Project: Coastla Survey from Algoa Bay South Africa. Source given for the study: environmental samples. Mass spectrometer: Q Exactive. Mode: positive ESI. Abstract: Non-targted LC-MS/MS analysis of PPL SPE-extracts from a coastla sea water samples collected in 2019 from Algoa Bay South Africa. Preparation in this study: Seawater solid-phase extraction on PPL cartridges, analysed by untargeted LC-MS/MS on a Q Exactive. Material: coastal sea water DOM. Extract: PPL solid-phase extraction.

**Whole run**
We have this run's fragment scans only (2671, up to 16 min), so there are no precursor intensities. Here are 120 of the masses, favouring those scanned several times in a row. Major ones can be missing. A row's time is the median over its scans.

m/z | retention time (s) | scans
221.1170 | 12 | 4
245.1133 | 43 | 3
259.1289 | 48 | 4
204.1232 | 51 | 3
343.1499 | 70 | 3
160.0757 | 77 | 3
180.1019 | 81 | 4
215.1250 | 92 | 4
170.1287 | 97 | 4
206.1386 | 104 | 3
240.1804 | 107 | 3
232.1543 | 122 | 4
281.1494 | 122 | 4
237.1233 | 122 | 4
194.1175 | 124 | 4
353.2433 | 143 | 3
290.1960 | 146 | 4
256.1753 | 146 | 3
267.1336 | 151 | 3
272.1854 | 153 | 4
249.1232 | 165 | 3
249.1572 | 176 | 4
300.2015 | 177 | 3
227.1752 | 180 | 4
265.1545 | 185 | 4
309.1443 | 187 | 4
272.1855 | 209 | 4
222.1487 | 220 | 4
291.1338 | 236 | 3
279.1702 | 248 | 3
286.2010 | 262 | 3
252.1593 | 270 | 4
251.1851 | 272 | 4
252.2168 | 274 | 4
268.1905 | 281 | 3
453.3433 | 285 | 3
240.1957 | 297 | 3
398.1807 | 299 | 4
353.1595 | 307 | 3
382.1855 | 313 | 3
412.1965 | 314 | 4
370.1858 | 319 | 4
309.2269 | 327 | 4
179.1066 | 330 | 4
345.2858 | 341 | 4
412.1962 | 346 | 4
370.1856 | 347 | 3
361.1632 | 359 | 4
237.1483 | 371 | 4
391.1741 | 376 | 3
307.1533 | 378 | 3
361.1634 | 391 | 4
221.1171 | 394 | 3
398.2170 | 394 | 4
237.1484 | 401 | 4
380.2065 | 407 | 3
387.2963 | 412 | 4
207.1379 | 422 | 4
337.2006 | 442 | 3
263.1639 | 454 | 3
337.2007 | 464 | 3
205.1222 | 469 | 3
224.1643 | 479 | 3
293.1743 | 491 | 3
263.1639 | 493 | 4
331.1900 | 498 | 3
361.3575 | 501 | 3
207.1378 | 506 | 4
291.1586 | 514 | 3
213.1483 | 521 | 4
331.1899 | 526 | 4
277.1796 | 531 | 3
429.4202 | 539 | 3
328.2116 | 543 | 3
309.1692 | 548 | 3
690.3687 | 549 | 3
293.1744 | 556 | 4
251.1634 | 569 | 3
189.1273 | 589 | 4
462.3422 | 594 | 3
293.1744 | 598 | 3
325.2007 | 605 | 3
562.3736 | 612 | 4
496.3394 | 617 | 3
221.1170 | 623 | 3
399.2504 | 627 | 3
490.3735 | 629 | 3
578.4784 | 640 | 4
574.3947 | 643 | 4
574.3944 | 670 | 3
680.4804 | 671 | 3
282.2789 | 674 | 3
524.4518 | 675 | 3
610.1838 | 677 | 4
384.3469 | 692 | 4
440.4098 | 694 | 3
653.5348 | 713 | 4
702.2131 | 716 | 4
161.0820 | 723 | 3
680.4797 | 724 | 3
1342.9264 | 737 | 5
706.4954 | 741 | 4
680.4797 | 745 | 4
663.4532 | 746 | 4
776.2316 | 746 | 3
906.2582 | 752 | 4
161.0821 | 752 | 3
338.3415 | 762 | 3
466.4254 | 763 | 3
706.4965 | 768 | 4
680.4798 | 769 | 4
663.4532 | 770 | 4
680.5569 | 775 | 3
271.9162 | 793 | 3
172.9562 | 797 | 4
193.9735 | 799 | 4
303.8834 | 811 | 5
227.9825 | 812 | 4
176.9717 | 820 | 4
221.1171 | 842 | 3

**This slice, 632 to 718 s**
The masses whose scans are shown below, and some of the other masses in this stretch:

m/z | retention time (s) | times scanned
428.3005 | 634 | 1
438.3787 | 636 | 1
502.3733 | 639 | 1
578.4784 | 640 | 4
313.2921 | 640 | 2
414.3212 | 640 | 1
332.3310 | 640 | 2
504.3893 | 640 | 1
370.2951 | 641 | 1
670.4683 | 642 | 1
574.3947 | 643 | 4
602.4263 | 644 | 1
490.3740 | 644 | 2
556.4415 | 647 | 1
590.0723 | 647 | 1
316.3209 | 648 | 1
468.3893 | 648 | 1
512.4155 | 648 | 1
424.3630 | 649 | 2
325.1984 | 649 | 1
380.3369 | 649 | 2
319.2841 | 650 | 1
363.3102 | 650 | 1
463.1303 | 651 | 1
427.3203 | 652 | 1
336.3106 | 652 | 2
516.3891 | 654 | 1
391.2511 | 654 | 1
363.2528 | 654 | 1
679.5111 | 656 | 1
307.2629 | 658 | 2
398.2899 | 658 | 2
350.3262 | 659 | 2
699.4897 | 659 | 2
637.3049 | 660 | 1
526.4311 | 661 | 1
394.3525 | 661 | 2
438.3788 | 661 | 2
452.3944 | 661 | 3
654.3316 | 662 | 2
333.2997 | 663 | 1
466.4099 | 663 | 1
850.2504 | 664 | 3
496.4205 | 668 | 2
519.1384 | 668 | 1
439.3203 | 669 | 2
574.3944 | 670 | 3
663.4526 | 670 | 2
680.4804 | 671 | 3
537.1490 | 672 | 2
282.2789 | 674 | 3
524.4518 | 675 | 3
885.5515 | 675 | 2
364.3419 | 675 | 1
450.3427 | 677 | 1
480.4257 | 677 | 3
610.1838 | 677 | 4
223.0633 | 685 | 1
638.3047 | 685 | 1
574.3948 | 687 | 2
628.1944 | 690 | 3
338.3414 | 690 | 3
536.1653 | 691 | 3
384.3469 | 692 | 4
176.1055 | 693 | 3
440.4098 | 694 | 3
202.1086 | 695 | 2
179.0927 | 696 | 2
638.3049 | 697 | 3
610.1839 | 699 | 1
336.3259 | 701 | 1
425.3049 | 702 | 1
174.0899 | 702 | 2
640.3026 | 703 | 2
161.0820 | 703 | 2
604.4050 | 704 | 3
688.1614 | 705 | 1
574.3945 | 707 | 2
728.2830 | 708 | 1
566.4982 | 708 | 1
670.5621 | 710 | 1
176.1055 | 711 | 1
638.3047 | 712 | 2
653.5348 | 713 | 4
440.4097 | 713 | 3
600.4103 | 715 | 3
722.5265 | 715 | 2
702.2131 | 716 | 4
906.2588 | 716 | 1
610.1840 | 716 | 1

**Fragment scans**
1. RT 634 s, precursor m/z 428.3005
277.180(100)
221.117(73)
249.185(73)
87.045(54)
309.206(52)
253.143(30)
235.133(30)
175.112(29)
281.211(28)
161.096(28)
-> C23H42NO6+; most likely C23H38O6 as [M+NH4]+. No structure assigned.
Fragment ions: 87.045 = C4H7O2+; 161.096 = C11H13O+; 175.112 = C12H15O+; 221.117 = C13H17O3+; 235.133 = C14H19O3+; 249.185 = C16H25O2+; 253.143 = C14H21O4+; 281.211 = C17H29O3+; 309.206 = C18H29O4+

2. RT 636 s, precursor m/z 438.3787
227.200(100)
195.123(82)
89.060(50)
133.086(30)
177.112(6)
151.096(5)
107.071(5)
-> C23H52NO6+; most likely C23H48O6 as [M+NH4]+. No structure assigned. Likely class: Organooxygen compounds. This scan alone may not settle the call.
Fragment ions: 107.071 = C4H11O3+; 151.096 = C6H15O4+; 195.123 = C8H19O5+; 227.200 = C14H27O2+

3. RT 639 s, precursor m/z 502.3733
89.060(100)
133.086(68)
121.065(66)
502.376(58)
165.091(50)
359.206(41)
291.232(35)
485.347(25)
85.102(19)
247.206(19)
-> C27H52NO7+; most likely C27H48O7 as [M+NH4]+. No structure assigned.
Candidates for C27H48O7 [M+NH4]+, with the chance of each: CCCCCCC(C)(C)c1ccc(OCCOCCOCCOCCOCCOCCO)cc1 (0.21); CCCCCCCCCc1ccc(OCCOCCOCCOCCOCCOCCO)cc1 (0.14); not listed (0.65)
Fragment ions: 85.102 = C6H13+; 121.065 = C8H9O+; 165.091 = C10H13O2+; 247.206 = C17H27O+; 485.347 = C27H49O7+ (NH3 lost); 502.376 = precursor

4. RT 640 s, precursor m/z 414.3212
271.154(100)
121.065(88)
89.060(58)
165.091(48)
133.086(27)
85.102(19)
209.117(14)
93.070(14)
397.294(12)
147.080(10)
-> C23H44NO5+; most likely C23H40O5 as [M+NH4]+. No structure assigned.
Fragment ions: 85.102 = C6H13+; 93.070 = C7H9+; 121.065 = C8H9O+; 147.080 = C10H11O+; 165.091 = C10H13O2+; 209.117 = C12H17O3+; 271.154 = C14H23O5+

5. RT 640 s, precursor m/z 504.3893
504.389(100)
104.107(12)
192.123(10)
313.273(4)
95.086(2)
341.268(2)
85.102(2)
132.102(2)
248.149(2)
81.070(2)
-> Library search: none. No confident formula. By mass alone: 132.102 C6H14NO2+, 104.107 C5H14NO+, 95.086 C7H11+, 85.102 C6H13+, 81.070 C6H9+. Often a marker: 104.107 (choline); isomers are possible.

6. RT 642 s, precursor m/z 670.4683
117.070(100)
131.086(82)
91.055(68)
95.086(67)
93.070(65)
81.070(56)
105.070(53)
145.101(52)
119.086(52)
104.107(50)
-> Tentative composition C40H64NO7+.
Fragment ions: 81.070 = C6H9+; 91.055 = C7H7+; 93.070 = C7H9+; 95.086 = C7H11+; 105.070 = C8H9+; 117.070 = C9H9+; 119.086 = C9H11+; 131.086 = C10H11+

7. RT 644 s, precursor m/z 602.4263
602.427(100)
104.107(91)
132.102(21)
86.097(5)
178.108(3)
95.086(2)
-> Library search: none. Candidate ion formulas, none certain: C32H60NO9+ 0.77. By mass alone: 132.102 C6H14NO2+, 104.107 C5H14NO+, 86.097 C5H12N+. Often a marker: 104.107 (choline); isomers are possible.

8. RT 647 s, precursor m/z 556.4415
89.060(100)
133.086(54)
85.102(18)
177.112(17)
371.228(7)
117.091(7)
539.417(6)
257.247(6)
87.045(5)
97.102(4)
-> Tentatively Octaethylene glycol monododecyl ether, CCCCCCCCCCCCOCCOCCOCCOCCOCCOCCOCCOCCO or a related isomer (C28H58O9, [M+NH4]+). Likely class: Organooxygen compounds.
Fragment ions: 85.102 = C6H13+; 87.045 = C4H7O2+; 89.060 = C4H9O2+; 97.102 = C7H13+; 117.091 = C6H13O2+; 177.112 = C8H17O4+; 371.228 = C16H35O9+; 539.417 = C28H59O9+ (NH3 lost)

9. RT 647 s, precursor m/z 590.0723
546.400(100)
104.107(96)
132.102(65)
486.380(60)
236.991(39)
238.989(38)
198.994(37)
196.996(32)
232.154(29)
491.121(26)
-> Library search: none. No confident formula. By mass alone: 132.102 C6H14NO2+, 104.107 C5H14NO+. Often a marker: 104.107 (choline); isomers are possible.

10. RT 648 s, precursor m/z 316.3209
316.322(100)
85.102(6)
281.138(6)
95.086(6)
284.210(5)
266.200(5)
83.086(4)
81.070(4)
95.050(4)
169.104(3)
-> Tentative composition C19H42NO2+.

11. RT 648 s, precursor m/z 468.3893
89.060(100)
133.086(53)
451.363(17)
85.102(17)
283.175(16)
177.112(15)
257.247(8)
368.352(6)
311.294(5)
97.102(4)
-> C24H54NO7+; most likely C24H50O7 as [M+NH4]+. No structure assigned. Likely class: Organooxygen compounds.
Candidates for C24H50O7 [M+NH4]+, with the chance of each: Hexaethylene glycol monododecyl ether, CCCCCCCCCCCCOCCOCCOCCOCCOCCOCCO (0.38); CCCCCCCCCCC(C)OCCOCCOCCOCCOCCOCCO (in silico) (0.05); not listed (0.57)
Fragment ions: 85.102 = C6H13+; 97.102 = C7H13+; 257.247 = C16H33O2+; 283.175 = C12H27O7+; 451.363 = C24H51O7+ (NH3 lost)

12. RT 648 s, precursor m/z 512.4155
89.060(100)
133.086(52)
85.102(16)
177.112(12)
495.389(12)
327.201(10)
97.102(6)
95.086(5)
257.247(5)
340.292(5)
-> Tentatively Dodecylheptaglycol, CCCCCCCCCCCCOCCOCCOCCOCCOCCOCCOCCO or a related isomer (C26H54O8, [M+NH4]+). Likely class: Organooxygen compounds.
Fragment ions: 85.102 = C6H13+; 89.060 = C4H9O2+; 95.086 = C7H11+; 97.102 = C7H13+; 177.112 = C8H17O4+; 327.201 = C14H31O8+; 495.389 = C26H55O8+ (NH3 lost)

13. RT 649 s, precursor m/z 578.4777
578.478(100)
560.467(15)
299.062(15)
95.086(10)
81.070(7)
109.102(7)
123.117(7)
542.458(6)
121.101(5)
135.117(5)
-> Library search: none. No confident formula. Neutral losses: 2 H2O to 542.458. By mass alone: 135.117 C10H15+, 123.117 C9H15+, 109.102 C8H13+, 95.086 C7H11+, 81.070 C6H9+.

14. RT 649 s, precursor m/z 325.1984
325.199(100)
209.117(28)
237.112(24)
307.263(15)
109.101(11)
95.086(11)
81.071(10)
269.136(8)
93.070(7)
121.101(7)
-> Tentative composition C16H30NaO5+. This scan alone may not settle the call.
Fragment ions: 81.071 = C6H9+; 93.070 = C7H9+; 95.086 = C7H11+; 109.101 = C8H13+; 269.136 = C12H22NaO5+ (C4H8 lost); 325.199 = precursor

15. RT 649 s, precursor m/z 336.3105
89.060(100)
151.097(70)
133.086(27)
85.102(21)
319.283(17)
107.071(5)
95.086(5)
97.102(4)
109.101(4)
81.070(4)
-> Likely Triethylene Glycol Monododecyl Ether, CCCCCCCCCCCCOCCOCCOCCO or a close isomer (C18H38O4, [M+NH4]+). Likely class: Organooxygen compounds.
Fragment ions: 81.070 = C6H9+; 85.102 = C6H13+; 95.086 = C7H11+; 97.102 = C7H13+; 107.071 = C4H11O3+; 109.101 = C8H13+; 151.097 = C6H15O4+

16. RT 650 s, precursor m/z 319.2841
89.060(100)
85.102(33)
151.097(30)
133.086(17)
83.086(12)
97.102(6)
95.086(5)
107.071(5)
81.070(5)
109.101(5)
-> Comes out with scan 15, and the two masses fit one molecule, C18H38O4, as [M+NH4]+ there and [M+H]+ here. Likely Triethylene Glycol Monododecyl Ether, CCCCCCCCCCCCOCCOCCOCCO or a close isomer (C18H38O4, [M+H]+).
Fragment ions: 81.070 = C6H9+; 83.086 = C6H11+; 85.102 = C6H13+; 95.086 = C7H11+; 97.102 = C7H13+; 107.071 = C4H11O3+; 109.101 = C8H13+; 151.097 = C6H15O4+

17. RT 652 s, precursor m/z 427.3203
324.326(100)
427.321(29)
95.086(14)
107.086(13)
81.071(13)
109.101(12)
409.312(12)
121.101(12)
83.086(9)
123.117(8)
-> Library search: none. No confident formula. By mass alone: 123.117 C9H15+, 109.101 C8H13+, 107.086 C8H11+, 95.086 C7H11+, 83.086 C6H11+, 81.071 C6H9+.

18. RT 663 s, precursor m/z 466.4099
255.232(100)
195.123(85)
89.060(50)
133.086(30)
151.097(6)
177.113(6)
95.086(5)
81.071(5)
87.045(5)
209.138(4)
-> Tentatively CCCCCCCCCCCCCCCOCCOCCOCCOCCOCCO or a related isomer (C25H52O6, [M+NH4]+).
Candidates for C25H52O6 [M+NH4]+, with the chance of each: CCCCCCCCCCCCCCCOCCOCCOCCOCCOCCO (0.13); not listed (0.87)
Fragment ions: 81.071 = C6H9+; 87.045 = C4H7O2+; 95.086 = C7H11+; 151.097 = C6H15O4+; 195.123 = C8H19O5+; 209.138 = C9H21O5+; 255.232 = C16H31O2+

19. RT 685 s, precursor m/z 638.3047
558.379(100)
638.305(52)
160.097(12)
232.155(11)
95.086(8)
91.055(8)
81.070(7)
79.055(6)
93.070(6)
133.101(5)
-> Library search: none. No confident formula. By mass alone: 160.097 C7H14NO3+, 95.086 C7H11+, 93.070 C7H9+, 91.055 C7H7+, 81.070 C6H9+, 79.055 C6H7+.

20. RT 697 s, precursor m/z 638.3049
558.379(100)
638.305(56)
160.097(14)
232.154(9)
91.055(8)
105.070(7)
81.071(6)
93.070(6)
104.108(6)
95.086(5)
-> Tentative composition C37H41N4O6+. The selected precursor is its M+1 isotope peak.

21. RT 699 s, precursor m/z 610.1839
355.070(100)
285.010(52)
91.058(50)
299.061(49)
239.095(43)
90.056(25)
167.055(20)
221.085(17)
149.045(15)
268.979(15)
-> Likely siloxane background ion.

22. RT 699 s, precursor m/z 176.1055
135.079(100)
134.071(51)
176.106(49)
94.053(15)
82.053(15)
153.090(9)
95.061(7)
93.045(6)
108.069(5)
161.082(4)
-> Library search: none. No confident formula. By mass alone: 134.071 C7H8N3+.

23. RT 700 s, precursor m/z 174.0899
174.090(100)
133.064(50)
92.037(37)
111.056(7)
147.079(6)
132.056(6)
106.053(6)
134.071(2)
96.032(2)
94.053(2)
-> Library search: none. No confident formula. Neutral losses: HCN to 147.079. By mass alone: 132.056 C7H6N3+.

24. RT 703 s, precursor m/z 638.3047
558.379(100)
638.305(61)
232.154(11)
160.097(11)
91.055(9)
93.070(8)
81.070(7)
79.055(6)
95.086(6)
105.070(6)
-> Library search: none. No confident formula. By mass alone: 160.097 C7H14NO3+, 105.070 C8H9+, 95.086 C7H11+, 93.070 C7H9+, 91.055 C7H7+, 81.070 C6H9+, 79.055 C6H7+.

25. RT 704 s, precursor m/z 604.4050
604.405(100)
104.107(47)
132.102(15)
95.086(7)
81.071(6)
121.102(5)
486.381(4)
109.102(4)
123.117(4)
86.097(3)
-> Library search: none. Candidate ion formulas, none certain: C31H58NO10+ 0.81. If C31H58NO10+: assigned product ions: 486.381 C27H52NO6+, 123.117 C9H15+, 109.102 C8H13+, 95.086 C7H11+, 81.071 C6H9+.

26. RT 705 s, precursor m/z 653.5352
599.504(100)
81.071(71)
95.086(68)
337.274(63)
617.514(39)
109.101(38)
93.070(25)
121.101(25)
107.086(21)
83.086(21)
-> Tentative composition C39H73O7+.
Fragment ions: 81.071 = C6H9+; 83.086 = C6H11+; 93.070 = C7H9+; 95.086 = C7H11+; 107.086 = C8H11+; 109.101 = C8H13+; 337.274 = C21H37O3+; 599.504 = C39H67O4+ (3 H2O lost); 617.514 = C39H69O5+ (2 H2O lost)

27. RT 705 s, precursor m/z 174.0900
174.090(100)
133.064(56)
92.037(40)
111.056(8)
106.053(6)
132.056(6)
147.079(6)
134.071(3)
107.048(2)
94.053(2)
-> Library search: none. No confident formula. Neutral losses: HCN to 147.079. By mass alone: 132.056 C7H6N3+.

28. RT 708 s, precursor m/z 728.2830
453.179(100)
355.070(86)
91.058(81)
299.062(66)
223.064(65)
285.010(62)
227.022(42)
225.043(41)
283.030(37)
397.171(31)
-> Likely siloxane background ion.

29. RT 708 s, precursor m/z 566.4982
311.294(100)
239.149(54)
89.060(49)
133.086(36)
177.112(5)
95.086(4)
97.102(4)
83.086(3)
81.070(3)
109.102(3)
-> Tentative composition C31H68NO7+. The call may need more than this one scan.
Fragment ions: 239.149 = C10H23O6+

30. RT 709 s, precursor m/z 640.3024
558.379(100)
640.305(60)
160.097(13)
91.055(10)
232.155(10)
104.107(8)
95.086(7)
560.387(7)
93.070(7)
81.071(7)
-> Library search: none. No confident formula. By mass alone: 160.097 C7H14NO3+, 104.107 C5H14NO+, 95.086 C7H11+, 93.070 C7H9+, 91.055 C7H7+.

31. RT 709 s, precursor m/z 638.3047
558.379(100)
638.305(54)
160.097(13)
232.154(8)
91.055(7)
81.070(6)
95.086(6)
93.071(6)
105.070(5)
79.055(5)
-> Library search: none. No confident formula. By mass alone: 160.097 C7H14NO3+, 105.070 C8H9+, 95.086 C7H11+, 91.055 C7H7+, 81.070 C6H9+, 79.055 C6H7+.

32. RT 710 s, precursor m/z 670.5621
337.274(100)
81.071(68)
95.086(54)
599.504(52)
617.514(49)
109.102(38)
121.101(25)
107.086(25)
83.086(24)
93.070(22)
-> C39H76NO7+; most likely C39H72O7 as [M+NH4]+. No structure assigned.
Fragment ions: 81.071 = C6H9+; 83.086 = C6H11+; 93.070 = C7H9+; 95.086 = C7H11+; 107.086 = C8H11+; 109.102 = C8H13+; 337.274 = C21H37O3+; 599.504 = C39H67O4+; 617.514 = C39H69O5+ (2 H2O + NH3 lost)

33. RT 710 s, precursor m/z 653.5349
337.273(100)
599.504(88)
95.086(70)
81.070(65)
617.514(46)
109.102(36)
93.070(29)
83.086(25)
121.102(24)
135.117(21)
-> Appears at about the same time as scan 32, and the two masses fit one molecule, C39H72O7, as [M+NH4]+ there and [M+H]+ here. So this ion is probably C39H73O7+.
Fragment ions: 81.070 = C6H9+; 83.086 = C6H11+; 93.070 = C7H9+; 95.086 = C7H11+; 109.102 = C8H13+; 135.117 = C10H15+; 337.273 = C21H37O3+; 599.504 = C39H67O4+ (3 H2O lost); 617.514 = C39H69O5+ (2 H2O lost)

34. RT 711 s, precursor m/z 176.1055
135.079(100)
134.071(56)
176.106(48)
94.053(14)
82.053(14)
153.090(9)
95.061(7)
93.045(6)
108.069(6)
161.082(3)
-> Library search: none. No confident formula. By mass alone: 134.071 C7H8N3+.

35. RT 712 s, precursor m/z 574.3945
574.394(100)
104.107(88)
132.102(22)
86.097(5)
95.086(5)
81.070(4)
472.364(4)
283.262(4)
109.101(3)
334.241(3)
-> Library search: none. No confident formula. By mass alone: 132.102 C6H14NO2+, 104.107 C5H14NO+, 95.086 C7H11+, 86.097 C5H12N+, 81.070 C6H9+. Often a marker: 104.107 (choline); isomers are possible.

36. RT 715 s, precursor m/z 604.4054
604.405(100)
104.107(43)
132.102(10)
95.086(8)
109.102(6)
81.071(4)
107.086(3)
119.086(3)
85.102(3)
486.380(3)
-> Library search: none. Candidate ion formulas, none certain: C31H58NO10+ 0.71. If C31H58NO10+: assigned product ions: 486.380 C27H52NO6+, 119.086 C9H11+, 109.102 C8H13+, 107.086 C8H11+, 95.086 C7H11+, 85.102 C6H13+, 81.071 C6H9+.

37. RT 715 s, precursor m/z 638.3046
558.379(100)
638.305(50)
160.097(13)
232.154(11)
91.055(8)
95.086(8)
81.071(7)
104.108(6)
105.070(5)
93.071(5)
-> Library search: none. No confident formula. By mass alone: 160.097 C7H14NO3+, 105.070 C8H9+, 104.108 C5H14NO+, 95.086 C7H11+, 93.071 C7H9+, 91.055 C7H7+, 81.071 C6H9+.

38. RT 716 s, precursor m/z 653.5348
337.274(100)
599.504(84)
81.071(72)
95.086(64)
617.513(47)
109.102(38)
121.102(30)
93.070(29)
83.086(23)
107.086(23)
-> Comes out with scan 32, and the two masses fit one molecule, C39H72O7, as [M+NH4]+ there and [M+H]+ here. So this ion is probably C39H73O7+.
Fragment ions: 81.071 = C6H9+; 83.086 = C6H11+; 93.070 = C7H9+; 95.086 = C7H11+; 107.086 = C8H11+; 109.102 = C8H13+; 337.274 = C21H37O3+; 599.504 = C39H67O4+ (3 H2O lost)

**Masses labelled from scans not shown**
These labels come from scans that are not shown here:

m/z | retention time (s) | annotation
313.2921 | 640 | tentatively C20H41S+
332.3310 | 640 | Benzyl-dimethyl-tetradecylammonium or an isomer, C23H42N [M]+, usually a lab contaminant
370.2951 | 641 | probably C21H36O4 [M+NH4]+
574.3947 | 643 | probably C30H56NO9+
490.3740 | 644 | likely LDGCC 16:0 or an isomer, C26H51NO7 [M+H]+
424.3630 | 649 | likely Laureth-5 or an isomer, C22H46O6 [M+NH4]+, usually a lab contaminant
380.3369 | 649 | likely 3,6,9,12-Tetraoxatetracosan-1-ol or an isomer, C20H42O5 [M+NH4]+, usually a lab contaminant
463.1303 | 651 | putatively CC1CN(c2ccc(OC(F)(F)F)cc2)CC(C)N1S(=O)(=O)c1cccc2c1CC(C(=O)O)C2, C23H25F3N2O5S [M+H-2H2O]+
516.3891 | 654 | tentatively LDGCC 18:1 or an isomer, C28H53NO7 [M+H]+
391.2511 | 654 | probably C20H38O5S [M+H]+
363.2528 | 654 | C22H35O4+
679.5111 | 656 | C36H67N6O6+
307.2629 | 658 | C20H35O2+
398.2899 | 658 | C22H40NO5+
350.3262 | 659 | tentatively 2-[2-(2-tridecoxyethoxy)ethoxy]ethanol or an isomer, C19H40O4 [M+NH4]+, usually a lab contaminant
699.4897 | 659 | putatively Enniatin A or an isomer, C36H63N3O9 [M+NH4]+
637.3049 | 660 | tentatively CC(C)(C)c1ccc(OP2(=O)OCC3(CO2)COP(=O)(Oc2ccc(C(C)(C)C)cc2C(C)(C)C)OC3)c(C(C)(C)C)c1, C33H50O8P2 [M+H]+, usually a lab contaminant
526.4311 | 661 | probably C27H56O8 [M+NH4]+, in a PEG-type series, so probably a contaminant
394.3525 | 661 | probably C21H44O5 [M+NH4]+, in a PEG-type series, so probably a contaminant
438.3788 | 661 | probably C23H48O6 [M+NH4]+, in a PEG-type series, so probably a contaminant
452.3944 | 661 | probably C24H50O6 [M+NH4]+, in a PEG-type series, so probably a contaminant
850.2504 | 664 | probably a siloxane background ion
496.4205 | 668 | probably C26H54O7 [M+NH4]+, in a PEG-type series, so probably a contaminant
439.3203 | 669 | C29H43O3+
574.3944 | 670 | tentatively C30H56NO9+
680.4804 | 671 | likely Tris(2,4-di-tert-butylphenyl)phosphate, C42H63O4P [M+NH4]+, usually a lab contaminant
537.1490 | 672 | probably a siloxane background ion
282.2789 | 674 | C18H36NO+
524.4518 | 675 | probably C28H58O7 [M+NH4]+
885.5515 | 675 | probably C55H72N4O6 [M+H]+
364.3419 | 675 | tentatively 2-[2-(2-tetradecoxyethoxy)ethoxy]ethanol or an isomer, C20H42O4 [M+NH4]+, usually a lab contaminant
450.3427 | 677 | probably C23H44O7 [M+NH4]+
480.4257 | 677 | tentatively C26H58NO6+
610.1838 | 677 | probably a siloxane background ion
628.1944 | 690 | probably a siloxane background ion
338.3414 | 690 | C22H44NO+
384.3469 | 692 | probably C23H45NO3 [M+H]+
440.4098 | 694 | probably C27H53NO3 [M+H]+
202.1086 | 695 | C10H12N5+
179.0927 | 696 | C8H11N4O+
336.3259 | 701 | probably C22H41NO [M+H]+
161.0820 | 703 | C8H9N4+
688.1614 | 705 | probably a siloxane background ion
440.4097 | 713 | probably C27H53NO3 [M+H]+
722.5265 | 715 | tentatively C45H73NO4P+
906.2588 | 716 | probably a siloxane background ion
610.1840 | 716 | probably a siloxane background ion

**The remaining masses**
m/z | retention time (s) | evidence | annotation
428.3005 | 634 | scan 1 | probably C23H38O6 [M+NH4]+
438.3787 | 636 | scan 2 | probably C23H48O6 [M+NH4]+, in a PEG-type series, so probably a contaminant
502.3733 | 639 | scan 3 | probably C27H48O7 [M+NH4]+
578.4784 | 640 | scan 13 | not assigned
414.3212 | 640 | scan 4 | probably C23H40O5 [M+NH4]+
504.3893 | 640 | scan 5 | not assigned
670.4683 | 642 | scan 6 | tentatively C40H64NO7+
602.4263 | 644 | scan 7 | not assigned
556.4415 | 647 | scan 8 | tentatively Octaethylene glycol monododecyl ether or an isomer, C28H58O9 [M+NH4]+, usually a lab contaminant
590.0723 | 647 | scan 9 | not assigned
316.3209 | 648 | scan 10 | tentatively C19H42NO2+
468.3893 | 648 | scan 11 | probably C24H50O7 [M+NH4]+, in a PEG-type series, so probably a contaminant
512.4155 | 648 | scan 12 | tentatively Dodecylheptaglycol or an isomer, C26H54O8 [M+NH4]+, usually a lab contaminant
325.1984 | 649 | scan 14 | tentatively C16H30NaO5+
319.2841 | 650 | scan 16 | likely Triethylene Glycol Monododecyl Ether or an isomer, C18H38O4 [M+H]+, usually a lab contaminant
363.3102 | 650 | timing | probably [M+H]+ of the molecule that gives 380.3369 (likely 3,6,9,12-Tetraoxatetracosan-1-ol or an isomer), usually a lab contaminant
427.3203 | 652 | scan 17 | not assigned
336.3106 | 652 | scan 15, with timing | probably [M+NH4]+ of the molecule that gives 319.2841 (likely Triethylene Glycol Monododecyl Ether or an isomer), usually a lab contaminant
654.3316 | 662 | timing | probably [M+NH4]+ of the molecule that gives 637.3049 (C33H50O8P2), usually a lab contaminant
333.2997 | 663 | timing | probably [M+H]+ of the molecule that gives 350.3262 (tentatively 2-[2-(2-tridecoxyethoxy)ethoxy]ethanol or an isomer), usually a lab contaminant
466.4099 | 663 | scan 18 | tentatively CCCCCCCCCCCCCCCOCCOCCOCCOCCOCCO or an isomer, C25H52O6 [M+NH4]+, usually a lab contaminant
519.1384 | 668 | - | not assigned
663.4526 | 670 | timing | probably [M+H]+ of the molecule that gives 680.4804 (likely Tris(2,4-di-tert-butylphenyl)phosphate), usually a lab contaminant
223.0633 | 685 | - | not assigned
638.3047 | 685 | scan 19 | not assigned
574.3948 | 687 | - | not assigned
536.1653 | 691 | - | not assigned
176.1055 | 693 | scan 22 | not assigned
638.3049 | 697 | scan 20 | perhaps an isotope peak of C37H41N4O6+
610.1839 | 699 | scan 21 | probably a siloxane background ion
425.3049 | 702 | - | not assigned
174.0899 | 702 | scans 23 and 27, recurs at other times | not assigned (perhaps background, or a peak's tail)
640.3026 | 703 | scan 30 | not assigned
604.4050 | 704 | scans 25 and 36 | not assigned
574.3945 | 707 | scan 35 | not assigned
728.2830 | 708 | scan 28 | probably a siloxane background ion
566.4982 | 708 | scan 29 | tentatively C31H68NO7+
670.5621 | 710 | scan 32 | probably C39H72O7 [M+NH4]+
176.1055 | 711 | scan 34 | not assigned
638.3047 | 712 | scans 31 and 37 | not assigned
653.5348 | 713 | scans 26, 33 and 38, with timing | probably [M+H]+ of the molecule that gives 670.5621 (C39H72O7)
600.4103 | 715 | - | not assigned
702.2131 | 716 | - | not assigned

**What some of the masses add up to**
- At 649 s, 2 masses probably come from one molecule, likely 3,6,9,12-Tetraoxatetracosan-1-ol or an isomer (C20H42O5), usually a lab contaminant: 380.3369 [M+NH4]+ and 363.3102 [M+H]+.
- At 650 s, 2 masses probably come from one molecule, likely Triethylene Glycol Monododecyl Ether or an isomer (C18H38O4), usually a lab contaminant: 319.2841 [M+H]+ and 336.3106 [M+NH4]+.
- At 659 s, 2 masses probably come from one molecule, tentatively 2-[2-(2-tridecoxyethoxy)ethoxy]ethanol or an isomer (C19H40O4), usually a lab contaminant: 350.3262 [M+NH4]+ and 333.2997 [M+H]+.
- At 660 s, 2 masses probably come from one molecule, tentatively CC(C)(C)c1ccc(OP2(=O)OCC3(CO2)COP(=O)(Oc2ccc(C(C)(C)C)cc2C(C)(C)C)OC3)c(C(C)(C)C)c1 (C33H50O8P2), usually a lab contaminant: 637.3049 [M+H]+ and 654.3316 [M+NH4]+.
- At 671 s, 2 masses probably come from one molecule, likely Tris(2,4-di-tert-butylphenyl)phosphate (C42H63O4P), usually a lab contaminant: 680.4804 [M+NH4]+ and 663.4526 [M+H]+.
- At 710 s, 2 masses probably come from one molecule, C39H72O7: 670.5621 [M+NH4]+ and 653.5348 [M+H]+.